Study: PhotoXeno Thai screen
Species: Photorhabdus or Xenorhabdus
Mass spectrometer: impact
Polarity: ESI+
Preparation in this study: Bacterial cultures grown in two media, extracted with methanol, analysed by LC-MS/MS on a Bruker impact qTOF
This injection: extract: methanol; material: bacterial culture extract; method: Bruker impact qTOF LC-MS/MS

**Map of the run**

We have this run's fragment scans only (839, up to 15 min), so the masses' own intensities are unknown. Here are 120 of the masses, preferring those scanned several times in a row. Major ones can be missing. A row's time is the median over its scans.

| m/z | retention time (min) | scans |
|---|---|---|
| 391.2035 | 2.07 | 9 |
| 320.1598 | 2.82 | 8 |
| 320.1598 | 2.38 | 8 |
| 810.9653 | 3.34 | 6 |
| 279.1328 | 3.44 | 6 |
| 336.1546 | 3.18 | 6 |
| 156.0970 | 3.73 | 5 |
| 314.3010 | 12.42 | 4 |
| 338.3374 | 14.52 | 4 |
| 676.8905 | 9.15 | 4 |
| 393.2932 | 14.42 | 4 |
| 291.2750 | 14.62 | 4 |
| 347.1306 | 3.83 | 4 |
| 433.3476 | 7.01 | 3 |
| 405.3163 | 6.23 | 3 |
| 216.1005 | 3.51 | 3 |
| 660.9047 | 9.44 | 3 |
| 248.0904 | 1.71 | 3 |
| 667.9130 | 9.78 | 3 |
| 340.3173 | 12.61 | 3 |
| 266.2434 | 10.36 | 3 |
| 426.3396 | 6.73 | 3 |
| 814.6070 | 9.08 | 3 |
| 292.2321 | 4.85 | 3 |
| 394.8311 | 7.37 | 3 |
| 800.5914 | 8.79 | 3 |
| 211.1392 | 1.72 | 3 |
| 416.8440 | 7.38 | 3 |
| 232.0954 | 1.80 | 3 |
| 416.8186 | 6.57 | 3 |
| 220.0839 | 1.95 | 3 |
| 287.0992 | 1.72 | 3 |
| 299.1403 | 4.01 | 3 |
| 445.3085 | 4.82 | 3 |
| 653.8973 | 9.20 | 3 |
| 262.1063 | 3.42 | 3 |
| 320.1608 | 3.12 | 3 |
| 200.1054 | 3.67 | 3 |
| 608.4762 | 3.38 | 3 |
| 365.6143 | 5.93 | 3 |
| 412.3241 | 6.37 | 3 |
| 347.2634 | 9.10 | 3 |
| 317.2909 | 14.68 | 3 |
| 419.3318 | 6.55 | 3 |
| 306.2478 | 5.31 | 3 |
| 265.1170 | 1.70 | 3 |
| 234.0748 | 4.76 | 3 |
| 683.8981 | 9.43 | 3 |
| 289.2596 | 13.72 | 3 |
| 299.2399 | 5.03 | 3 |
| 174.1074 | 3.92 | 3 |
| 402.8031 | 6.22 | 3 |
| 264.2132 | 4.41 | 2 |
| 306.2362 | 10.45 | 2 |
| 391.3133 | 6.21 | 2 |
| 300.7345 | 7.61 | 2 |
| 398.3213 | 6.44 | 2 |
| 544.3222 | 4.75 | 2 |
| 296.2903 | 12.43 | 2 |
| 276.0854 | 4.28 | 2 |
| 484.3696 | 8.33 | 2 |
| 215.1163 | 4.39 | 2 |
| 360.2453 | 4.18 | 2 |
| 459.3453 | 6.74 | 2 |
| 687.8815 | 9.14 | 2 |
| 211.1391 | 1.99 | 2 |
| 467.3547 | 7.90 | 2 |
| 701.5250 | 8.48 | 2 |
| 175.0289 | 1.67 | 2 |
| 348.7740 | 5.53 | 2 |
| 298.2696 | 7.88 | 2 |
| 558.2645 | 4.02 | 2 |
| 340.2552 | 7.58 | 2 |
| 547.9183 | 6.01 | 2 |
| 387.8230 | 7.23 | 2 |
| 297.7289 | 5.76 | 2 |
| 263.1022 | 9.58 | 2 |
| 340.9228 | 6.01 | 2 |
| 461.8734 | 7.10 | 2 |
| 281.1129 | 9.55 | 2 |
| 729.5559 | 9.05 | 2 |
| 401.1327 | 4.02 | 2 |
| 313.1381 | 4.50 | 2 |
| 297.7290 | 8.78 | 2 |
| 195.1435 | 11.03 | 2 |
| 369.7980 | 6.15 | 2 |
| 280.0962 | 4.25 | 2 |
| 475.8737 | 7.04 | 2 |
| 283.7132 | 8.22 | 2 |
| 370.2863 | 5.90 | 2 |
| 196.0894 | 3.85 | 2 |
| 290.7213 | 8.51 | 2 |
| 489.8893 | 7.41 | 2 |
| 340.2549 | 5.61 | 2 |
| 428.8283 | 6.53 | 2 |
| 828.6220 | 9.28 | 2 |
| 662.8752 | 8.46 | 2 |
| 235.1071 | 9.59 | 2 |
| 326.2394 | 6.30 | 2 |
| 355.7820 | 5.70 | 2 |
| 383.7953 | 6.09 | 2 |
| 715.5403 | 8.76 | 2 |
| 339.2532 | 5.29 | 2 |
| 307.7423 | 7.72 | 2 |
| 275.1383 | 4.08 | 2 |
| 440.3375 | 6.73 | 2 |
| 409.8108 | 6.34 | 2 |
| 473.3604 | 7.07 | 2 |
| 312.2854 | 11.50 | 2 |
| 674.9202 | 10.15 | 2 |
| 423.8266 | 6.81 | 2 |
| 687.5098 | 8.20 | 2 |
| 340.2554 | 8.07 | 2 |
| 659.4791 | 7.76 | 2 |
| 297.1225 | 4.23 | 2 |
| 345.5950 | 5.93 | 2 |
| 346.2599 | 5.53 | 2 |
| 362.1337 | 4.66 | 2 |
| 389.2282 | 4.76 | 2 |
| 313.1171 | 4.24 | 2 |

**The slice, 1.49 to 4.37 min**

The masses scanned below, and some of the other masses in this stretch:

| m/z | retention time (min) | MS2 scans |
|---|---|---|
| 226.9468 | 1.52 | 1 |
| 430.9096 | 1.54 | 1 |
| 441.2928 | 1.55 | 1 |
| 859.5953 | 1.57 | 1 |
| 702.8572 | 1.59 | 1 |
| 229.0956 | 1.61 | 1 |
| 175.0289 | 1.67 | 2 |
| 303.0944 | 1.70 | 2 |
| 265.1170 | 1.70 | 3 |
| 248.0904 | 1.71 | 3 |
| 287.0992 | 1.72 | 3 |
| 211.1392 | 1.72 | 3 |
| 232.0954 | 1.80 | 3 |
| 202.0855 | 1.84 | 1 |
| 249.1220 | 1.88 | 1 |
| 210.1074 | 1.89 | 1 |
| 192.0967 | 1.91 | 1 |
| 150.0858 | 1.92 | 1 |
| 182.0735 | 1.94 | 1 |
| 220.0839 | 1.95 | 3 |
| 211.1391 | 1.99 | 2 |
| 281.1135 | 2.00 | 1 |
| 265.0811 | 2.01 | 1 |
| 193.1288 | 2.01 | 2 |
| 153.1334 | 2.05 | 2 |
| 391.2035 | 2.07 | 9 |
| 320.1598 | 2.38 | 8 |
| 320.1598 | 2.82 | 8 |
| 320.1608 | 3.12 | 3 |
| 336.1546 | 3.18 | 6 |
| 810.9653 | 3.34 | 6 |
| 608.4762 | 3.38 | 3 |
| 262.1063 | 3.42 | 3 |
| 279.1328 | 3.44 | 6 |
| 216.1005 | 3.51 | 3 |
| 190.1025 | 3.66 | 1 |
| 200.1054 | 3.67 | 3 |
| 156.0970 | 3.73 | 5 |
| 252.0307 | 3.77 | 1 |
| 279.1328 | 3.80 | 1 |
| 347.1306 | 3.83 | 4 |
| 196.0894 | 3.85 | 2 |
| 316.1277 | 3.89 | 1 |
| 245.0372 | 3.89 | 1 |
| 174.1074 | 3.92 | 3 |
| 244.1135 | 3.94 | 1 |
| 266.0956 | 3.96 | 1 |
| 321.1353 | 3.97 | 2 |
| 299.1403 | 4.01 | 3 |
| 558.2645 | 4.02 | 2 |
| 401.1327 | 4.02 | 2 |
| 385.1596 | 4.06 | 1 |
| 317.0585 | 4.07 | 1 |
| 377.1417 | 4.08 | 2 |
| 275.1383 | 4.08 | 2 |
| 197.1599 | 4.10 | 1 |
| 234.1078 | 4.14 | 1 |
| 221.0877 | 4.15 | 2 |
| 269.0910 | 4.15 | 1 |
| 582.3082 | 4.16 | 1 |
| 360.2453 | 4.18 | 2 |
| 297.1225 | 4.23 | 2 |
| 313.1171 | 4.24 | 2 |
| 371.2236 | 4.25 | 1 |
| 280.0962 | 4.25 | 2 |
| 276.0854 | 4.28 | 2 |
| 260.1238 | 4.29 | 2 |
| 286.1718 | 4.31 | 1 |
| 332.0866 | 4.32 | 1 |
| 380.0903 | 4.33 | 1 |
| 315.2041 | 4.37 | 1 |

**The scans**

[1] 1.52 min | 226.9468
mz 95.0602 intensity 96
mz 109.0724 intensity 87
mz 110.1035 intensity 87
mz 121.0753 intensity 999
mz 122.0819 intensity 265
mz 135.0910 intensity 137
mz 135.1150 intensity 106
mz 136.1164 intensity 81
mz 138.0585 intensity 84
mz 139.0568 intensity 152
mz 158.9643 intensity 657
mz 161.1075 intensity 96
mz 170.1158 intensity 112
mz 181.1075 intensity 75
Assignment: No formula scored well. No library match.

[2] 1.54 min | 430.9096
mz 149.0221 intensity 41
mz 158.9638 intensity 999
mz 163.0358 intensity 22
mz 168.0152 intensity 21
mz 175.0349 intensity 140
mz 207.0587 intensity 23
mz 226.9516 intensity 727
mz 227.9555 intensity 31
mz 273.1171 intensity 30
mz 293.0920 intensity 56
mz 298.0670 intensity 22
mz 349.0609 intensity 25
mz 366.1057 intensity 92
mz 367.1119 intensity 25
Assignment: Reads as salt cluster ion.

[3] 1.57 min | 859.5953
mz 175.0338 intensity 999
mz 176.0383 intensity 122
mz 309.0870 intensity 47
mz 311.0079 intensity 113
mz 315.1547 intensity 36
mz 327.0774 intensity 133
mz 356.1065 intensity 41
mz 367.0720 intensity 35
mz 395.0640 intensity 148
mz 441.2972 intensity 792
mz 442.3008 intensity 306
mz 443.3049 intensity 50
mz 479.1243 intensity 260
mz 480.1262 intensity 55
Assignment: Ion formula probably C52H84NaO8+. This scan alone may not settle the call.
Possible structures for C26H42O4 [2M+Na]+ (probability): Diisononyl phthalate, CC(C)CCCCCCOC(=O)c1ccccc1C(=O)OCCCCCCC(C)C, p=0.29; Dinonyl phthalate, CCCCCCCCCOC(=O)c1ccccc1C(=O)OCCCCCCCCC, p=0.05; bis(2-ethylheptyl) benzene-1,2-dicarboxylate, CCCCCC(CC)COC(=O)c1ccccc1C(=O)OCC(CC)CCCCC, p=0.04; bis(2,6-dimethylheptyl) benzene-1,2-dicarboxylate, CC(C)CCCC(C)COC(=O)c1ccccc1C(=O)OCC(C)CCCC(C)C, p=0.04; Di(2,6-dimethyl-4-heptyl) phthalate, CC(C)CC(CC(C)C)OC(=O)c1ccccc1C(=O)OC(CC(C)C)CC(C)C, p=0.03; something else, p=0.55
Fragment ions: 175.0338 C8H8NaO3+

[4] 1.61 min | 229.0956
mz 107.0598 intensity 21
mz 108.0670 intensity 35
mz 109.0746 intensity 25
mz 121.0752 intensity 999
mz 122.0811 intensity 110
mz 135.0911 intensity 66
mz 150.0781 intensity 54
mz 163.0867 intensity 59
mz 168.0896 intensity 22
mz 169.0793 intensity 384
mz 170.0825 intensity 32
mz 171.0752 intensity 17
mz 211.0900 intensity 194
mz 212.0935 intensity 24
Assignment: Ion formula probably C13H13N2O2+.
Fragment ions: 163.0867 C9H11N2O+ (loss of C4H2O); 121.0752 C7H9N2+

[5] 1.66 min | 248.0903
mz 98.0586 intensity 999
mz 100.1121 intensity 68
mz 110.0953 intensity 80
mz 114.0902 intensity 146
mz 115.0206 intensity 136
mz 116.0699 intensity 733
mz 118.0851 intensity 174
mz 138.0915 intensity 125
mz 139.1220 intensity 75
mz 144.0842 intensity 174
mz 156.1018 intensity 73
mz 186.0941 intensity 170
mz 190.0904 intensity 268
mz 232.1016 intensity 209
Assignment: Candidate ion formulas, none certain: C13H14NO4+ 0.78. If right, neutral C13H13NO4, [M+H]+. Under C13H14NO4+: assigned product ions: 116.0699 C5H10NO2+, 98.0586 C5H8NO+. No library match.

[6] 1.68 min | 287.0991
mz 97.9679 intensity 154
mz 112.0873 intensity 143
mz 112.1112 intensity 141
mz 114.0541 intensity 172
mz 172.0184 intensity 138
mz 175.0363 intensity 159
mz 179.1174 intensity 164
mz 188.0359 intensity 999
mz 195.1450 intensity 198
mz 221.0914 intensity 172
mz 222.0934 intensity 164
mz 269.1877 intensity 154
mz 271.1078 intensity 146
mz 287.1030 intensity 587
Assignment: Small ions: 112.1112 C7H14N+. Candidate ion formulas, none certain: C15H15N2O4+ 0.12. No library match.

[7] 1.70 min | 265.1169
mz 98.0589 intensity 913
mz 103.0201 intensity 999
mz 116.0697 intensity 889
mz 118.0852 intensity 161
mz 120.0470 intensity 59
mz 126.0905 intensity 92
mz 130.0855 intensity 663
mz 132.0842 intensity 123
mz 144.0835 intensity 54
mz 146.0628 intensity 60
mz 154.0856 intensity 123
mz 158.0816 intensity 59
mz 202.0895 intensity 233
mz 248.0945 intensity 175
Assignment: Ion formula probably C10H21N2O4S+. This scan alone may not settle the call.
Fragment ions: 248.0945 C10H18NO4S+ (loss of NH3); 202.0895 C9H16NO2S+ (loss of CH5NO2); 158.0816 C7H12NO3+; 154.0856 C8H12NO2+; 146.0628 C6H12NOS+; 144.0835 C7H14NS+; 132.0842 C6H14NS+; 130.0855 C6H12NO2+; 126.0905 C7H12NO+; 120.0470 C4H10NOS+; 118.0852 C5H12NO2+; 116.0697 C5H10NO2+; 103.0201 C4H7OS+; 98.0589 C5H8NO+

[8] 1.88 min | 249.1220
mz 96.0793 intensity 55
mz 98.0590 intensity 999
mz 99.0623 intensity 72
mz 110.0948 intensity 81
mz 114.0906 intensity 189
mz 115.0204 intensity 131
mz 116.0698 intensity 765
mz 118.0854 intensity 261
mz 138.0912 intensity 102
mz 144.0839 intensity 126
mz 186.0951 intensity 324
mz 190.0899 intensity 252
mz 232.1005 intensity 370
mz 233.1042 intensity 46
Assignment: C13H17N2O3+; most likely C13H16N2O3 as [M+H]+. No structure assigned. This scan alone may not settle the call.
Fragment ions: 138.0912 C8H12NO+; 118.0854 C5H12NO2+; 116.0698 C5H10NO2+; 114.0906 C6H12NO+; 110.0948 C7H12N+; 98.0590 C5H8NO+; 96.0793 C6H10N+

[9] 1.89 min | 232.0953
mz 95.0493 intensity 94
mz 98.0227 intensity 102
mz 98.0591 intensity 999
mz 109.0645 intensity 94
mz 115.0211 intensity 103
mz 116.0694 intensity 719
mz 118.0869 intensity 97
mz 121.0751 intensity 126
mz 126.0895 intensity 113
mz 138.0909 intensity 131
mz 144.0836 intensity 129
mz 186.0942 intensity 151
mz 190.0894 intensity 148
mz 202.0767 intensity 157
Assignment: Comes out with scan 8, and together they fit one molecule, C13H16N2O3, as [M+H]+ there and [M+H-NH3]+ here. So this ion is probably C13H14NO3+.
Fragment ions: 116.0694 C5H10NO2+; 109.0645 C7H9O+; 98.0591 C5H8NO+; 98.0227 C4H4NO2+; 95.0493 C6H7O+

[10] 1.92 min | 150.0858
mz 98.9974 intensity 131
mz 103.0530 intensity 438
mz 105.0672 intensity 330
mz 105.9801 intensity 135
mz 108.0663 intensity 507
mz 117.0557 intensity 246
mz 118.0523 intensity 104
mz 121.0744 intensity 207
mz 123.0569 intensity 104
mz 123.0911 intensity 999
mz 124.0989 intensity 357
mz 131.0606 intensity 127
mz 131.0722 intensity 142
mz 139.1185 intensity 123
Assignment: No formula scored well. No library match.

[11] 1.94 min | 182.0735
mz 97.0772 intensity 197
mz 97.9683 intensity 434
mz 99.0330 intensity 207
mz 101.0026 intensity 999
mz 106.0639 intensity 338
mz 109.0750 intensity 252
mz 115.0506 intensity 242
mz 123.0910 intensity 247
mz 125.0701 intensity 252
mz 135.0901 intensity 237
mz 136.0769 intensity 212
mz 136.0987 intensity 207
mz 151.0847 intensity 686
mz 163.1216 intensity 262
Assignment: No formula scored well. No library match.

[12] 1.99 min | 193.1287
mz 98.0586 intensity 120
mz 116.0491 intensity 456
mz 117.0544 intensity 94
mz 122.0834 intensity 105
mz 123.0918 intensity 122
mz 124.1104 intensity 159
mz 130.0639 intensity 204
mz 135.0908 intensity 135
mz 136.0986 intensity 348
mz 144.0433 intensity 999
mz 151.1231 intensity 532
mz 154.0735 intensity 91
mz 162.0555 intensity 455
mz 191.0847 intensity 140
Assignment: No formula scored well. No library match.

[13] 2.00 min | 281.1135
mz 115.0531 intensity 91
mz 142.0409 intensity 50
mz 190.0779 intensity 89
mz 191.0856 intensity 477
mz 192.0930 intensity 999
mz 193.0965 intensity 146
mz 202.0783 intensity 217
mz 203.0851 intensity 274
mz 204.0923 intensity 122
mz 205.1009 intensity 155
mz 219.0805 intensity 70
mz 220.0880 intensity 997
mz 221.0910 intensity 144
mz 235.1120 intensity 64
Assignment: Ion formula probably C13H17N2O5+. This scan alone may not settle the call. Some main peaks are unassigned, so the spectrum may be mixed.

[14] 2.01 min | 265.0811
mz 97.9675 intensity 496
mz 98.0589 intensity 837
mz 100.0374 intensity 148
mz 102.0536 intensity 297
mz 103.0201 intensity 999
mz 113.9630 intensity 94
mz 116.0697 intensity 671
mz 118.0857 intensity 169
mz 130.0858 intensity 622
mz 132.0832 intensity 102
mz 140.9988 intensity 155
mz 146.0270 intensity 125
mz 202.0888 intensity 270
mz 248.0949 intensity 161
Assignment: Small ions: 118.0857 C5H12NO2+, 116.0697 C5H10NO2+, 102.0536 C4H8NO2+. No formula scored well. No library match.

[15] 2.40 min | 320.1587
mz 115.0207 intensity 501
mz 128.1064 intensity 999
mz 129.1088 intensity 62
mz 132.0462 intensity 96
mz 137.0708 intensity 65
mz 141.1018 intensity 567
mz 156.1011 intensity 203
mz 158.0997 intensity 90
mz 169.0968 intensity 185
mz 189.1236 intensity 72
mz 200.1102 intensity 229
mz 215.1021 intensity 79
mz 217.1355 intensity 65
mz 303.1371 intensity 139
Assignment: Ion formula probably C13H26N3O4S+.
Fragment ions: 303.1371 C13H23N2O4S+ (loss of NH3); 217.1355 C10H21N2OS+; 215.1021 C9H15N2O4+; 200.1102 C10H18NOS+; 189.1236 C8H17N2O3+; 169.0968 C8H13N2O2+; 158.0997 C8H16NS+; 156.1011 C8H14NO2+; 141.1018 C7H13N2O+; 137.0708 C7H9N2O+; 132.0462 C5H10NOS+; 128.1064 C7H14NO+; 115.0207 C5H7OS+

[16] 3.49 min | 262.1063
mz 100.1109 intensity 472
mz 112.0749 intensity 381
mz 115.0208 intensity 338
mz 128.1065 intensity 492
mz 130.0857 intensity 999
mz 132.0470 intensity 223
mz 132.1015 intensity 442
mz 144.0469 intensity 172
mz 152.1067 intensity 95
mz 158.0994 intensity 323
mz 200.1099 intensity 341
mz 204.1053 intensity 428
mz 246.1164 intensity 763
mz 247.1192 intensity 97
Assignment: Small ions: 100.1109 C6H14N+. Candidate ion formulas, none certain: C11H20NO4S+ 0.15. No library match.

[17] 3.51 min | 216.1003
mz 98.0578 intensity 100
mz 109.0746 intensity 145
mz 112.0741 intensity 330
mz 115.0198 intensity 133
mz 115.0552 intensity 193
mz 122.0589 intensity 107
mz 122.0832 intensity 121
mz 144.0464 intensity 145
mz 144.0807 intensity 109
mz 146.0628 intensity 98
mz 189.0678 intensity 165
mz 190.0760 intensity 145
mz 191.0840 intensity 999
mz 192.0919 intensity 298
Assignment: Ion formula probably C13H14NO2+. This scan alone may not settle the call. Some main peaks are unassigned, so the spectrum may be mixed.

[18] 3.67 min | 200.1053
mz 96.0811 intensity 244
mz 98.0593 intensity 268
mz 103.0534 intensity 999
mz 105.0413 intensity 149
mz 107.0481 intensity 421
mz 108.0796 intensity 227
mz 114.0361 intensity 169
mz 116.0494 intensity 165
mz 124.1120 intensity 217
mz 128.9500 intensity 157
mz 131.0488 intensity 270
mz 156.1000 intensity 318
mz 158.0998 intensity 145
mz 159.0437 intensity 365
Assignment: Small ions: 124.1120 C8H14N+, 96.0811 C6H10N+. No formula scored well. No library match.

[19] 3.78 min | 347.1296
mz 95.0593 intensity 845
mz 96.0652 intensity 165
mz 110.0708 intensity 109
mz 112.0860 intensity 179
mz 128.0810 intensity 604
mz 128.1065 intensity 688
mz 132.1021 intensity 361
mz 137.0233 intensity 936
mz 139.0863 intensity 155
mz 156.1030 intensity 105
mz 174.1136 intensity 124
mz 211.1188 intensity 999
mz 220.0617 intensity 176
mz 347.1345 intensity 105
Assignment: C16H19N4O5+; most likely C16H18N4O5 as [M+H]+. No structure assigned. Likely class: Carboxylic acids and derivatives.
Fragment ions: 347.1345 C16H19N4O5+ (precursor); 211.1188 C9H15N4O2+; 139.0863 C7H11N2O+; 137.0233 C7H5O3+; 132.1021 C6H14NO2+; 128.1065 C7H14NO+; 128.0810 C5H10N3O+; 112.0860 C5H10N3+; 110.0708 C5H8N3+; 95.0593 C5H7N2+

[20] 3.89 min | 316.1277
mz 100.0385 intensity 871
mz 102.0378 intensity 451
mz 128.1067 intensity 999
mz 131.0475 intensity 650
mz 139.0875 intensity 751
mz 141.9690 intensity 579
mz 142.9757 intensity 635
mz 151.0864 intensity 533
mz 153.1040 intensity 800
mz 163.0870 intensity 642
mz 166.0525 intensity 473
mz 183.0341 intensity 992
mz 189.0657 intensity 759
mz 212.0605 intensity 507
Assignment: Small ions: 139.0875 C7H11N2O+. Candidate ion formulas, none certain: C14H23NO5P+ 0.39. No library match.

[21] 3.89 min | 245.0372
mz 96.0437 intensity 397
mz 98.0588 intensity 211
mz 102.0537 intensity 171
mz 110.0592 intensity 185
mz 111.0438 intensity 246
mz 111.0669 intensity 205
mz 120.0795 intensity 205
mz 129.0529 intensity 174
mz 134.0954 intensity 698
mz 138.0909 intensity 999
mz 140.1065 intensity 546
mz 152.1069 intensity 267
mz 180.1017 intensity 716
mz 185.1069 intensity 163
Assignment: Small ions: 102.0537 C4H8NO2+. No formula scored well. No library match.

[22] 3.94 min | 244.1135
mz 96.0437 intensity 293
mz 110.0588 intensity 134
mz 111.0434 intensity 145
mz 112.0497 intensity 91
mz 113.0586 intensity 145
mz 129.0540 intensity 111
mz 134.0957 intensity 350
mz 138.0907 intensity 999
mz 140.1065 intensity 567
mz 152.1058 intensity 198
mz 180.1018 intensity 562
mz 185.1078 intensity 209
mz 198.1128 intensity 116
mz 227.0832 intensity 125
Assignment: Ion formula probably C11H18NO5+. The call may need more than this one scan.
Fragment ions: 198.1128 C10H16NO3+ (loss of CH2O2); 180.1018 C10H14NO2+ (loss of CH2O2 + H2O); 152.1058 C9H14NO+ (loss of C2H4O4); 140.1065 C8H14NO+; 138.0907 C8H12NO+; 134.0957 C9H12N+; 129.0540 C6H9O3+; 113.0586 C6H9O2+; 111.0434 C6H7O2+; 110.0588 C6H8NO+; 96.0437 C5H6NO+

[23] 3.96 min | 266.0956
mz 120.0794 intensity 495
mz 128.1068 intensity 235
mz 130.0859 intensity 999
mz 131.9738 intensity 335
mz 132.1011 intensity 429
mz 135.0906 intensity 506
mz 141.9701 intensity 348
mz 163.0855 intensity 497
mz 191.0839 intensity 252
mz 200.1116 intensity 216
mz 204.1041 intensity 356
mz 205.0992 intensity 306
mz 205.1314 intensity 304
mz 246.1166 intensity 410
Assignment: Candidate ion formulas, none certain: C12H16N3O2S+ 0.11. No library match.

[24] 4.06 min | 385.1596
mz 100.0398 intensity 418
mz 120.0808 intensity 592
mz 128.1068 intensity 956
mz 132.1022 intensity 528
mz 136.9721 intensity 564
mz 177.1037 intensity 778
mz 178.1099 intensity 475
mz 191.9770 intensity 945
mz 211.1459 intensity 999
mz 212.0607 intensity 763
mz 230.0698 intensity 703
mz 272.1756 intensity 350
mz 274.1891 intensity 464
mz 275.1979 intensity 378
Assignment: Small ions: 100.0398 C4H6NO2+. Candidate ion formulas, none certain: C18H29N2O3S2+ 0.13. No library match.

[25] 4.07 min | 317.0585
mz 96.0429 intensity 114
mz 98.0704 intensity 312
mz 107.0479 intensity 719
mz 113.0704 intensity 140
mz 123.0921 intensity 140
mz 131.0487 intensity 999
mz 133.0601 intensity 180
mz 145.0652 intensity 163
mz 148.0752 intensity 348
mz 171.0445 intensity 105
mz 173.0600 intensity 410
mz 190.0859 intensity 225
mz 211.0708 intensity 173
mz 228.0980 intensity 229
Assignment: Small ions: 123.0921 C7H11N2+. Candidate ion formulas, none certain: C11H13N2O9+ 0.41; C15H13N2O4S+ 0.14. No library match.

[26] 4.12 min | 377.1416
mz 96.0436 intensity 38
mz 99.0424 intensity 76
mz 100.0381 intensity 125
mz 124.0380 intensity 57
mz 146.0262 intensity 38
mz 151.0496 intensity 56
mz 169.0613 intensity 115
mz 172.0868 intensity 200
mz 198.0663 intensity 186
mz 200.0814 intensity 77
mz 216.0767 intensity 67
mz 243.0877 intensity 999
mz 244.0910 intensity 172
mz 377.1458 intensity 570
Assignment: Likely Riboflavin, Cc1cc2nc3c(=O)[nH]c(=O)nc-3n(CC(O)C(O)C(O)CO)c2cc1C (C17H20N4O6, [M+H]+). Likely class: Pteridines and derivatives.
Possible structures for C17H20N4O6 [M+H]+ (probability): Riboflavin, Cc1cc2nc3c(=O)[nH]c(=O)nc-3n(CC(O)C(O)C(O)CO)c2cc1C, p=0.89; something else, p=0.11
Fragment ions: 377.1458 C17H21N4O6+ (precursor); 216.0767 C11H10N3O2+; 200.0814 C11H10N3O+; 172.0868 C10H10N3+; 169.0613 C7H9N2O3+; 151.0496 C7H7N2O2+; 124.0380 C6H6NO2+; 100.0381 C4H6NO2+; 99.0424 C5H7O2+

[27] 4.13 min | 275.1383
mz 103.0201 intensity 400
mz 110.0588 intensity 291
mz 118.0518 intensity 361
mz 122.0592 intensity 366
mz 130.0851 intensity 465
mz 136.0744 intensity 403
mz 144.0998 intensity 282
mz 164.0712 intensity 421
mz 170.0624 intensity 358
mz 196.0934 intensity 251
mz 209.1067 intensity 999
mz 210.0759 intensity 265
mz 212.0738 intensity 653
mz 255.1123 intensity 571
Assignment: No formula scored well. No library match.

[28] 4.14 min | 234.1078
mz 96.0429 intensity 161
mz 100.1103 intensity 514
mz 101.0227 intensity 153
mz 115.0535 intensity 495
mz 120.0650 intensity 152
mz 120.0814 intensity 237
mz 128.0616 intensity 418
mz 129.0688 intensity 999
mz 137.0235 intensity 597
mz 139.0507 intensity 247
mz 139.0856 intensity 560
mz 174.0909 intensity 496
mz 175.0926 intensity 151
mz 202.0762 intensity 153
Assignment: Small ions: 100.1103 C6H14N+. No formula scored well. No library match.

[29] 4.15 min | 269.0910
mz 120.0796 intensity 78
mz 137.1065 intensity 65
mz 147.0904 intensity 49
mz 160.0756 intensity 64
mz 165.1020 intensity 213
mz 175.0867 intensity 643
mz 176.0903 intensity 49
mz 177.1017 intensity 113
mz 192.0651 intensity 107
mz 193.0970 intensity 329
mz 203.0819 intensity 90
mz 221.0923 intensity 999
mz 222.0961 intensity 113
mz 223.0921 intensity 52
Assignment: Candidate ion formulas, none certain: C15H13N2O3+ 0.69. Under C15H13N2O3+: assigned ions: 203.0819 C11H11N2O2+, 192.0651 C10H10NO3+, 160.0756 C10H10NO+. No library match.

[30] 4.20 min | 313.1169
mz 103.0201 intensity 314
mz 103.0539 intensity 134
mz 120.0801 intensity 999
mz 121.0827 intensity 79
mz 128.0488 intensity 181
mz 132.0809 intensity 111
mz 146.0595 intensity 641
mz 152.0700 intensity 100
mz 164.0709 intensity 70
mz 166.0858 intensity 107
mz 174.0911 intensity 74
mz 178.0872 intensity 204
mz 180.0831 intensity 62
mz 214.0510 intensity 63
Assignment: C14H21N2O4S+; most likely C14H20N2O4S as [M+H]+. No structure assigned.
Possible structures for C14H20N2O4S [M+H]+ (probability): CSCC(N)C(O)C(=O)NC(Cc1ccccc1)C(=O)O (in silico), p=0.10; something else, p=0.90
Fragment ions: 214.0510 C9H12NO3S+ (loss of C5H9NO); 180.0831 C10H14NS+; 174.0911 C11H12NO+; 166.0858 C9H12NO2+; 164.0709 C9H10NO2+; 152.0700 C8H10NO2+; 146.0595 C9H8NO+; 132.0809 C9H10N+; 128.0488 C9H6N+; 120.0801 C8H10N+; 103.0539 C8H7+; 103.0201 C4H7OS+

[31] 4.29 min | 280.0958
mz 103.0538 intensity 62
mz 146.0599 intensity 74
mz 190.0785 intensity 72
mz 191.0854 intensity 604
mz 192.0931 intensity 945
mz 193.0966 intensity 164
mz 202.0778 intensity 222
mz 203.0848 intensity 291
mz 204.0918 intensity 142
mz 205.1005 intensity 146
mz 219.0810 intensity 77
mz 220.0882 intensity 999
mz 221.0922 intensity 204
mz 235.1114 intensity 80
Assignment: Reads as calcium adduct ion (CaC13H20O4+).

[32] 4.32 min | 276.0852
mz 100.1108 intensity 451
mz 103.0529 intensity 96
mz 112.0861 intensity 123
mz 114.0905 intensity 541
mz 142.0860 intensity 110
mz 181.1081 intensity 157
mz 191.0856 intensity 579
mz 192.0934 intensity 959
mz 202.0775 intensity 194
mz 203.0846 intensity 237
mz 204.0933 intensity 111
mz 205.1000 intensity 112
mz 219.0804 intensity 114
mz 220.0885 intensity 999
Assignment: No formula scored well. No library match.

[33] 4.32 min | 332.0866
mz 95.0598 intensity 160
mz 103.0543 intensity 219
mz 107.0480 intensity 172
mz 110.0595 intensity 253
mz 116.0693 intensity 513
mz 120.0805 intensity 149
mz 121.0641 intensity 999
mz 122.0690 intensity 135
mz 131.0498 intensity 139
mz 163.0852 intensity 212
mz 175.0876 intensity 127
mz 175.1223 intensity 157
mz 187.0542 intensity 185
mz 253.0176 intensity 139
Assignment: Small ions: 116.0693 C5H10NO2+. No formula scored well. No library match.

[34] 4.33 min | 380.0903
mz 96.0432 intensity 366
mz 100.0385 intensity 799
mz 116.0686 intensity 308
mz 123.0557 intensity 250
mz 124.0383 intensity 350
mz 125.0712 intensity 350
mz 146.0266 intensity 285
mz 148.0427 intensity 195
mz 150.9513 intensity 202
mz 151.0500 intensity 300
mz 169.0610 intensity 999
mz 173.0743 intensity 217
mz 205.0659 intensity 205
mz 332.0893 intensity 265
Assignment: Mass differences fit CH4S to 332.0893. Small ions: 116.0686 C5H10NO2+. Candidate ion formulas, none certain: C16H18N3O6S+ 0.15. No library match.

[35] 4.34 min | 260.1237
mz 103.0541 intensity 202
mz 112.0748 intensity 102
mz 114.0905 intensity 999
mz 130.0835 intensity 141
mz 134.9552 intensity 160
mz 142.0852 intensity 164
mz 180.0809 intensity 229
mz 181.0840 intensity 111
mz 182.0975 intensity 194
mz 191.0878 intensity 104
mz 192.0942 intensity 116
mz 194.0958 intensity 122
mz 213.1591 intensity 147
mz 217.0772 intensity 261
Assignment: Small ions: 103.0541 C8H7+. Candidate ion formulas, none certain: C15H18NO3+ 0.31. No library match.

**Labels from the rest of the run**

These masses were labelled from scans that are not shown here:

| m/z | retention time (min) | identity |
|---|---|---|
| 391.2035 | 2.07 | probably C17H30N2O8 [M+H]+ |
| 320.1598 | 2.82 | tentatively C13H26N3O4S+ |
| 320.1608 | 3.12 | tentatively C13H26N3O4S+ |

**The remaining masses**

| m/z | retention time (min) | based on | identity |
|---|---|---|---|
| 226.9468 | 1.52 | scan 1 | unassigned |
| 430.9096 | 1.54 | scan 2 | probably a salt cluster ion |
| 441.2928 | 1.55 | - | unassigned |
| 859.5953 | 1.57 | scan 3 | tentatively C52H84NaO8+ |
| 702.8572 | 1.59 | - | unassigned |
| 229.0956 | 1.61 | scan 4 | tentatively C13H13N2O2+ |
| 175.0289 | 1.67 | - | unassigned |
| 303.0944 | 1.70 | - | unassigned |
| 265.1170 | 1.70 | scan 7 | tentatively C10H21N2O4S+ |
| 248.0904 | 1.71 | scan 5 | unassigned |
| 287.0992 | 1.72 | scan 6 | unassigned |
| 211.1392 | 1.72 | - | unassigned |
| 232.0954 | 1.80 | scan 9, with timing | probably [M+H-NH3]+ of the molecule that gives 249.1220 (C13H16N2O3) |
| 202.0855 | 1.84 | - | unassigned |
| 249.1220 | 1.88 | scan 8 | probably C13H16N2O3 [M+H]+ |
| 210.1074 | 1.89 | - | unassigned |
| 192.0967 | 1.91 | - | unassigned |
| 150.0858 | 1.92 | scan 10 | unassigned |
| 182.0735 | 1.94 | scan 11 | unassigned |
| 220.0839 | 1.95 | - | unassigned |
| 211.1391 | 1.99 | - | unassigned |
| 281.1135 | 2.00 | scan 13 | tentatively C13H17N2O5+ (the spectrum may be mixed) |
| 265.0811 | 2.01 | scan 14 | unassigned |
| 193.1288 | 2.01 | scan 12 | unassigned |
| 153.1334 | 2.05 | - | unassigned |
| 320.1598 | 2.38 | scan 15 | tentatively C13H26N3O4S+ |
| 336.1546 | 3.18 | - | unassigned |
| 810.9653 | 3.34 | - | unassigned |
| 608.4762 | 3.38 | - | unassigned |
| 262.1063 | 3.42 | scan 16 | unassigned |
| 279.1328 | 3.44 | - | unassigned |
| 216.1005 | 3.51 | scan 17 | tentatively C13H14NO2+ (the spectrum may be mixed) |
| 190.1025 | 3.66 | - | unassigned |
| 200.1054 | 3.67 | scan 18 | unassigned |
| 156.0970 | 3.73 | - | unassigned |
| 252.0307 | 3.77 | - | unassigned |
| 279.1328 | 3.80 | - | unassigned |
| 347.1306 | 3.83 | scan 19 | probably C16H18N4O5 [M+H]+ |
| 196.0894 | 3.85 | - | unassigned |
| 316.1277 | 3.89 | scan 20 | unassigned |
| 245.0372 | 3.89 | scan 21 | unassigned |
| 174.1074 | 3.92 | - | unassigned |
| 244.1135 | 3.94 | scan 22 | tentatively C11H18NO5+ |
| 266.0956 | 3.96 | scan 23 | unassigned |
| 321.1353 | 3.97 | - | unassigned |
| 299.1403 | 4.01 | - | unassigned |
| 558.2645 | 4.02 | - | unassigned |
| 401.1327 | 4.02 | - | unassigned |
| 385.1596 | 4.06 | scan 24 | unassigned |
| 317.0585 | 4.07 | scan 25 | unassigned |
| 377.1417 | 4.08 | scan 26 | likely Riboflavin, C17H20N4O6 [M+H]+ |
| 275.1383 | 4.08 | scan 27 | unassigned |
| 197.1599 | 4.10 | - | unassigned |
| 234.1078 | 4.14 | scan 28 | unassigned |
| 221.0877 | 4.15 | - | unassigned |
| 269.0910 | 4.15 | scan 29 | unassigned |
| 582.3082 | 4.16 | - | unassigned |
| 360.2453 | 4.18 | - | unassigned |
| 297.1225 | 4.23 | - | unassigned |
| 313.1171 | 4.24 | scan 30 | probably C14H20N2O4S [M+H]+ |
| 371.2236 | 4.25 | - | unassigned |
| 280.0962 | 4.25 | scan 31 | probably a calcium adduct ion |
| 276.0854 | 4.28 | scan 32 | unassigned |
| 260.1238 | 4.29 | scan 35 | unassigned |
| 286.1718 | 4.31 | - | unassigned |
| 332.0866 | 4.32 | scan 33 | unassigned |
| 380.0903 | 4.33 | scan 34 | unassigned |
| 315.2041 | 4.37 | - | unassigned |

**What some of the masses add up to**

- At 1.88 min, 2 masses probably come from one molecule, C13H16N2O3: 249.1220 [M+H]+ and 232.0954 [M+H-NH3]+.